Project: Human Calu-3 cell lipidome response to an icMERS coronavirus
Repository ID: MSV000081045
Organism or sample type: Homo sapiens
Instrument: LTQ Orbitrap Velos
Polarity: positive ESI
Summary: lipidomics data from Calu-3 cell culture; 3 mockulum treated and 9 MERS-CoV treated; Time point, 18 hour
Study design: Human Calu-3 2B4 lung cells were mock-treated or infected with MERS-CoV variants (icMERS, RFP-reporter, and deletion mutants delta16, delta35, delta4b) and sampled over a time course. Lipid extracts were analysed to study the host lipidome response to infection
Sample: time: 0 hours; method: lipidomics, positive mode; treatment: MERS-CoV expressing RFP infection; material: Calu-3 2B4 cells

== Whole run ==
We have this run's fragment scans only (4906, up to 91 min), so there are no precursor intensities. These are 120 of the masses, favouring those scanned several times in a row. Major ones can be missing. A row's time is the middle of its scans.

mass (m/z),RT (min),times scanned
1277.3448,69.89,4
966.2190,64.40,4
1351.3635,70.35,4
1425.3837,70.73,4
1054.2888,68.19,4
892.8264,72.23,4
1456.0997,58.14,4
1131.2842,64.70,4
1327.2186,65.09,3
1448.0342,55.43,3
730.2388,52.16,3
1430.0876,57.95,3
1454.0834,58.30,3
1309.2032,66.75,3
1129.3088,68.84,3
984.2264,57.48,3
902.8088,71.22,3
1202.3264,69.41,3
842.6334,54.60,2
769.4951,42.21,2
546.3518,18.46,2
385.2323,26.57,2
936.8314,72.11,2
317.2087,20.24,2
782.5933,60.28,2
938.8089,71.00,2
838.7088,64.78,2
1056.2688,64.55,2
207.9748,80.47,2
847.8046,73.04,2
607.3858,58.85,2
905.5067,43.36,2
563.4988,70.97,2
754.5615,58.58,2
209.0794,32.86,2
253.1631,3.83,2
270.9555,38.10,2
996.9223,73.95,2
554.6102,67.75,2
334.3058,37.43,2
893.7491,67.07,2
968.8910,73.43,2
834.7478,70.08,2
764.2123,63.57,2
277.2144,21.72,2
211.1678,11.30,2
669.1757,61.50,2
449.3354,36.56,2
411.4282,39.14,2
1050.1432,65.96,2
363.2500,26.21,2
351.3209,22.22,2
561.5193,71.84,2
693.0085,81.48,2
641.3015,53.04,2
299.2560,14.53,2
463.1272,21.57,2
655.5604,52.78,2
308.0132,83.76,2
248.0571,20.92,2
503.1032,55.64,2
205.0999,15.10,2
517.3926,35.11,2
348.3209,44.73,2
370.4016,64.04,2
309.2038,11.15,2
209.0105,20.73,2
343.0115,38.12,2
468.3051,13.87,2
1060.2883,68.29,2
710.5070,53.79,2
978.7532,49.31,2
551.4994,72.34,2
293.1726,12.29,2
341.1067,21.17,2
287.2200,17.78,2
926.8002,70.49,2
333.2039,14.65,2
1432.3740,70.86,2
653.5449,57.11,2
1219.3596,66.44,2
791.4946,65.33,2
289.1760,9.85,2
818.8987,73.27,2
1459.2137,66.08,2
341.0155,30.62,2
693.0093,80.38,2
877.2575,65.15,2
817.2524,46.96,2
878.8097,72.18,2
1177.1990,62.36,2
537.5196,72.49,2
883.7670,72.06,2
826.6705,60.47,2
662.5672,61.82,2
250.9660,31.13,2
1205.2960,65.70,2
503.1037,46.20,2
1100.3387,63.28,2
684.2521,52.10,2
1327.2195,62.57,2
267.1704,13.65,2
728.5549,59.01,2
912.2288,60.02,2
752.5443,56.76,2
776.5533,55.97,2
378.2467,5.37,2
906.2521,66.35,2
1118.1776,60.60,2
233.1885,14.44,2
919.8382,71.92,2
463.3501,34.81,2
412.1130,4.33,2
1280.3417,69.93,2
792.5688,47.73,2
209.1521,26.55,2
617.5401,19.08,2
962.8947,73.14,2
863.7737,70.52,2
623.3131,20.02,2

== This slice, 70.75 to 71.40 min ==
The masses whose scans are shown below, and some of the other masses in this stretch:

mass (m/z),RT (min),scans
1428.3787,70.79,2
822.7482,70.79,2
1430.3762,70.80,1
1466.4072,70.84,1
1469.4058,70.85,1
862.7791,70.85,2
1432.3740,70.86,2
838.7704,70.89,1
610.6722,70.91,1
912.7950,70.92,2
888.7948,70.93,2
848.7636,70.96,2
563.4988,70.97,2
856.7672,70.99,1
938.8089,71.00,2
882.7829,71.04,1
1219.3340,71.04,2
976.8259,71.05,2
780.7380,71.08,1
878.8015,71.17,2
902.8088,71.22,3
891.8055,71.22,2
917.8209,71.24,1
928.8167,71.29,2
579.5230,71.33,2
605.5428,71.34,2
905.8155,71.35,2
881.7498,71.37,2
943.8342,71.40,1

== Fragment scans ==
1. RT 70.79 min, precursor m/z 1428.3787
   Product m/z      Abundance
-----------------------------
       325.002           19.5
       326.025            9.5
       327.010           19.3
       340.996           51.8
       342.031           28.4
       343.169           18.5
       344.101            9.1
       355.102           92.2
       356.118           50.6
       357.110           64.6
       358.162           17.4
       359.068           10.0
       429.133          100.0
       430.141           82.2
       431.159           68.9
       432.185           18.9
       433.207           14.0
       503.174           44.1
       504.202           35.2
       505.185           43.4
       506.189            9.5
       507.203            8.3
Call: Reads as siloxane background ion. A better scan would help confirm this.

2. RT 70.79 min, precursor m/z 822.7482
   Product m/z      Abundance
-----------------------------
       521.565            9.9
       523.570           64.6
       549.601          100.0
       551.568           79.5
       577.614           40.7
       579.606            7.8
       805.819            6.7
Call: Tentative composition C51H100NO6+. A better scan would help confirm this.

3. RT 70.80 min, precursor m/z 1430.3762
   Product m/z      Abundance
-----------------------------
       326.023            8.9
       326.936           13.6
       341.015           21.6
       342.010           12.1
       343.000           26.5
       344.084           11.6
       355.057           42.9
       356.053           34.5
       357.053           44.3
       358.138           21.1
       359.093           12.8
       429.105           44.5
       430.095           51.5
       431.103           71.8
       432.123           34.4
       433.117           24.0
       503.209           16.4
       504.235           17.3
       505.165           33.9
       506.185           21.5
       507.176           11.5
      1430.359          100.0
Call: Reads as siloxane background ion. A better scan would help confirm this.

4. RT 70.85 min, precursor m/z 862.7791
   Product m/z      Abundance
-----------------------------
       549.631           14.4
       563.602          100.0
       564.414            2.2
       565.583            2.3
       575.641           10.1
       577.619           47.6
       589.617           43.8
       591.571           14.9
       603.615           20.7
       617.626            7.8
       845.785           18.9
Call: Tentative composition C54H104NO6+.

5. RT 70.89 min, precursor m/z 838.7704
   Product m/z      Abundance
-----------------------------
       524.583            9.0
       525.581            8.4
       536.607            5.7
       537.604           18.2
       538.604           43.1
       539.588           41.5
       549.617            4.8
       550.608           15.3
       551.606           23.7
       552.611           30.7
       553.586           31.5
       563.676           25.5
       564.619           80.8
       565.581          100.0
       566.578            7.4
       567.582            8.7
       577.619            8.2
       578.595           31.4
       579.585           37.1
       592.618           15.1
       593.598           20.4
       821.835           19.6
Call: Tentative composition C52H102NO6+. The selected precursor is its M+2 isotope peak.

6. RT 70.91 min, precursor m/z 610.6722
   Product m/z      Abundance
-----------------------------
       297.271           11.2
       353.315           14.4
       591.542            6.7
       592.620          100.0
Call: Reads as inorganic or metal-containing ion.

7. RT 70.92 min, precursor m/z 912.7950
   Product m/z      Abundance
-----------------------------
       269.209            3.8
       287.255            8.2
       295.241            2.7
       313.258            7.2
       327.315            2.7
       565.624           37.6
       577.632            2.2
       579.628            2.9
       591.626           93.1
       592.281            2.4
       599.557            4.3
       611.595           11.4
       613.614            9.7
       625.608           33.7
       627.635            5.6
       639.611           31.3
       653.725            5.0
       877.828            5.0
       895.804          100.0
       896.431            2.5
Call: Tentative composition C58H106NO6+.

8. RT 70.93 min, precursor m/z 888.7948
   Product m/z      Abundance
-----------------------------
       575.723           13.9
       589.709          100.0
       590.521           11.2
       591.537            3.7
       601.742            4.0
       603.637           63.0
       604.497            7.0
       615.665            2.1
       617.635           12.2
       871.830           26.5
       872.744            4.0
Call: Tentative composition C56H106NO6+. A better scan would help confirm this.

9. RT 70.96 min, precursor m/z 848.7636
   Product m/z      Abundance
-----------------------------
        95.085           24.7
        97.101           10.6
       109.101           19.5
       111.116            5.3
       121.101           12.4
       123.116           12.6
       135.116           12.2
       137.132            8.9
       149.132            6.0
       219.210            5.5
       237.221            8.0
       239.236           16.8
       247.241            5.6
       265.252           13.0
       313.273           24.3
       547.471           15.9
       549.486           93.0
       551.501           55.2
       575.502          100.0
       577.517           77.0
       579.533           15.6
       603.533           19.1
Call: [M+NH4]+ of TG 50:2, C53H98O6 (rule-based lipid annotation).
Peak assignments: 603.533: C39H71O4+ | 579.533: C37H71O4+ | 577.517: C37H69O4+ | 575.502: C37H67O4+ | 551.501: C35H67O4+ | 549.486: C35H65O4+ | 547.471: C35H63O4+ | 313.273: C19H37O3+ | 265.252: C18H33O+ | 247.241: C18H31+ | 239.236: C16H31O+ | 237.221: C16H29O+ | 219.210: C16H27+ | 149.132: C11H17+ | 137.132: C10H17+ | 135.116: C10H15+ | 123.116: C9H15+ | 121.101: C9H13+ | 111.116: C8H15+ | 109.101: C8H13+ | 97.101: C7H13+ | 95.085: C7H11+

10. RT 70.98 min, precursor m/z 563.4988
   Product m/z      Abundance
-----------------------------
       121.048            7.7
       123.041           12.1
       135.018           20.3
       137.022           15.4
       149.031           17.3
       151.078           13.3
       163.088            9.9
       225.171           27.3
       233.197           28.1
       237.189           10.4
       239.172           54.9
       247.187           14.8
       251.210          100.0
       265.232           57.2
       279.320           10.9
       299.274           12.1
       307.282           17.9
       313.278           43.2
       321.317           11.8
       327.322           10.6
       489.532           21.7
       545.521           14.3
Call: Ion formula C36H67O4+; adduct and structure open. A better scan would help confirm this.

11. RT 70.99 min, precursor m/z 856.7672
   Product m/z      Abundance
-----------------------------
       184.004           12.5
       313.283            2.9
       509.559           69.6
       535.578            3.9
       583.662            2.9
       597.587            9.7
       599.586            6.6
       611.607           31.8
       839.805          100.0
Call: Tentative composition C55H102NO5+. A better scan would help confirm this. Some main peaks are unassigned, so the spectrum may be mixed.

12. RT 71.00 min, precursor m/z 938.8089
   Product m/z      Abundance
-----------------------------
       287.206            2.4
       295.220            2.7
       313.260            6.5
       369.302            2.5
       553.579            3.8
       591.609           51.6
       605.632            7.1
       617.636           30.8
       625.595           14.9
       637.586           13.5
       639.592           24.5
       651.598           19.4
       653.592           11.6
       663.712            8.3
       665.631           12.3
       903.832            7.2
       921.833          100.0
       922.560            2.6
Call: Tentative composition C60H108NO6+.

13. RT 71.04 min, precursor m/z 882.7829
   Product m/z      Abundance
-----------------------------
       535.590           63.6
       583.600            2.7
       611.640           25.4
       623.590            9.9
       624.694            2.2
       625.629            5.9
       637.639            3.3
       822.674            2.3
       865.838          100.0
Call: Tentative composition C57H104NO5+. A better scan would help confirm this.

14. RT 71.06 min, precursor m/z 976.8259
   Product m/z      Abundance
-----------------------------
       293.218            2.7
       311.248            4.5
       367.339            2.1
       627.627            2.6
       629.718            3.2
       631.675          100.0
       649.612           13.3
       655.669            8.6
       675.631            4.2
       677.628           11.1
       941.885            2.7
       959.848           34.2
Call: Ion formula C63H110NO6+; adduct and structure open.
Peak assignments: 649.612: C42H81O4+ | 631.675: C44H87O+

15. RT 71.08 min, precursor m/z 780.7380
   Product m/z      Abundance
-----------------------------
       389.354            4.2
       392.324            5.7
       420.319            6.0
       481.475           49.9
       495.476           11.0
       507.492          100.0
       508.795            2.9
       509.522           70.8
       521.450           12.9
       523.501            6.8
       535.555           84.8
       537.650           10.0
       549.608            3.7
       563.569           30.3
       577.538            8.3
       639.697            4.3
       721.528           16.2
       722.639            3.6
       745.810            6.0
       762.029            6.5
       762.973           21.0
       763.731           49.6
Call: Tentative composition C49H98NO5+. Some main peaks are unassigned, so the spectrum may be mixed.

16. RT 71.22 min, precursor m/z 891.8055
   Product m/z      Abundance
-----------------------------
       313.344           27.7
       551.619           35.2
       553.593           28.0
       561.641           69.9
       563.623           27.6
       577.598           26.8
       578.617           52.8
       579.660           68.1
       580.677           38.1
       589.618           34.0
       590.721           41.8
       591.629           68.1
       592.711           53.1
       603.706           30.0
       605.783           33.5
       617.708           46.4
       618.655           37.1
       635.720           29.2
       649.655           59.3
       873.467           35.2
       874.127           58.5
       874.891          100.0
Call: Tentative composition C55H107N2O6+. Another ion of the same compound would help confirm this.

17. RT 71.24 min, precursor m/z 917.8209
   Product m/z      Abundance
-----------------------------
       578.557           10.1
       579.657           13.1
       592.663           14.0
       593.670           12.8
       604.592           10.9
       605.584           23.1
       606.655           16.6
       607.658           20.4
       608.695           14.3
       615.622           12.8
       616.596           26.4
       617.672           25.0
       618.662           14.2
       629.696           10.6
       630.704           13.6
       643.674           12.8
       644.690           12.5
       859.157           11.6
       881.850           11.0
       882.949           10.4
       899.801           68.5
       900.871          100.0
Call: Tentative composition C57H109N2O6+. A better scan would help confirm this.

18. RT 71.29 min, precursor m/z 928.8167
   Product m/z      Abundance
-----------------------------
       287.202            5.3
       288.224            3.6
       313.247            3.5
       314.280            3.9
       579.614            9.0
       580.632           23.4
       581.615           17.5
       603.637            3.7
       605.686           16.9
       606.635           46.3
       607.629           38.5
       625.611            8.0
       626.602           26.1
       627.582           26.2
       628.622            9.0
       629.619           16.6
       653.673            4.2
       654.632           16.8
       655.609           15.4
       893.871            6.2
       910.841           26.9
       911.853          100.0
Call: Ion formula C59H108NO6+; adduct and structure open. The selected precursor is its M+2 isotope peak.

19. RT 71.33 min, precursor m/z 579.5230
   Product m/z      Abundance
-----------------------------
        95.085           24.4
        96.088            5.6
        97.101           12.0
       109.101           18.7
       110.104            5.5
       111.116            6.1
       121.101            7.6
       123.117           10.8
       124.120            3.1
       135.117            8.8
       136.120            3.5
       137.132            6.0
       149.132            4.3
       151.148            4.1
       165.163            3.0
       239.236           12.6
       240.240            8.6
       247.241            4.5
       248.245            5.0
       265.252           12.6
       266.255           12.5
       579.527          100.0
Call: Fragments with one fitting formula: 165.163 C12H21+, 151.148 C11H19+, 149.132 C11H17+, 137.132 C10H17+, 135.117 C10H15+, 123.117 C9H15+, 121.101 C9H13+, 111.116 C8H15+, 109.101 C8H13+, 97.101 C7H13+, 95.085 C7H11+.

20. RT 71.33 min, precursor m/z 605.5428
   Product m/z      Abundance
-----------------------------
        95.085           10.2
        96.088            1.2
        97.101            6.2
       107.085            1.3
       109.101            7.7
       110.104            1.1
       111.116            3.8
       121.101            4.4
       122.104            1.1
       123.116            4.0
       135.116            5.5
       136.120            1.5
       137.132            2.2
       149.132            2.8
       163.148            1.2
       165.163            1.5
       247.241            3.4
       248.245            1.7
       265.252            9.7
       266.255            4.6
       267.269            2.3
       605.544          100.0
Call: Fragments with one fitting formula: 165.163 C12H21+, 163.148 C12H19+, 149.132 C11H17+, 137.132 C10H17+, 135.116 C10H15+, 123.116 C9H15+, 121.101 C9H13+, 111.116 C8H15+, 109.101 C8H13+, 107.085 C8H11+, 97.101 C7H13+, 95.085 C7H11+.

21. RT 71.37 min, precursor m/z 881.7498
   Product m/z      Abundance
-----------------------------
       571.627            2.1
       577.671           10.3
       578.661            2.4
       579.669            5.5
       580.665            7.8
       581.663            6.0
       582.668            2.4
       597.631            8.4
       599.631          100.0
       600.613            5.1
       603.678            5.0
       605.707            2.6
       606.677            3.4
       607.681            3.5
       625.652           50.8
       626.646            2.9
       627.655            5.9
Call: Ion formula C55H102NaO6+; adduct and structure open. A better scan would help confirm this.

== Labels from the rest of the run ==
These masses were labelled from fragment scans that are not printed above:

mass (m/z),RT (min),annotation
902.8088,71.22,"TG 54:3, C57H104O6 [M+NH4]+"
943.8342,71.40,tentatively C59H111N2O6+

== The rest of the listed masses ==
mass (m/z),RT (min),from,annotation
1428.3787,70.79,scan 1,probably a siloxane background ion
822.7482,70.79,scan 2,tentatively C51H100NO6+
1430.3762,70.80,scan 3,probably a siloxane background ion
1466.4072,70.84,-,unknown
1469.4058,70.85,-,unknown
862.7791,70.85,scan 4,tentatively C54H104NO6+
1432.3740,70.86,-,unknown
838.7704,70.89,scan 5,perhaps an isotope peak of C52H102NO6+
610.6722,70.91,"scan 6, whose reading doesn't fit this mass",unknown
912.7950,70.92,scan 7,tentatively C58H106NO6+
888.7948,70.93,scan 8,tentatively C56H106NO6+
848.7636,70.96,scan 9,"TG 50:2, C53H98O6 [M+NH4]+"
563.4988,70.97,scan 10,probably C36H67O4+
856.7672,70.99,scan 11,tentatively C55H102NO5+ (the spectrum may be mixed)
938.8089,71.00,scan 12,tentatively C60H108NO6+
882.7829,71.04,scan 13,tentatively C57H104NO5+
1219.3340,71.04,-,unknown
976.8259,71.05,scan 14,C63H110NO6+
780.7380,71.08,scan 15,tentatively C49H98NO5+ (the spectrum may be mixed)
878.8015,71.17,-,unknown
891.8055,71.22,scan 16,tentatively C55H107N2O6+
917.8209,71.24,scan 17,tentatively C57H109N2O6+
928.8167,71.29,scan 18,perhaps an isotope peak of C59H108NO6+
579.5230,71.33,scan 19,unknown
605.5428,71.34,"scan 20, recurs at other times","unknown (perhaps background, or a peak's tail)"
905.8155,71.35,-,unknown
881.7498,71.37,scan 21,probably C55H102NaO6+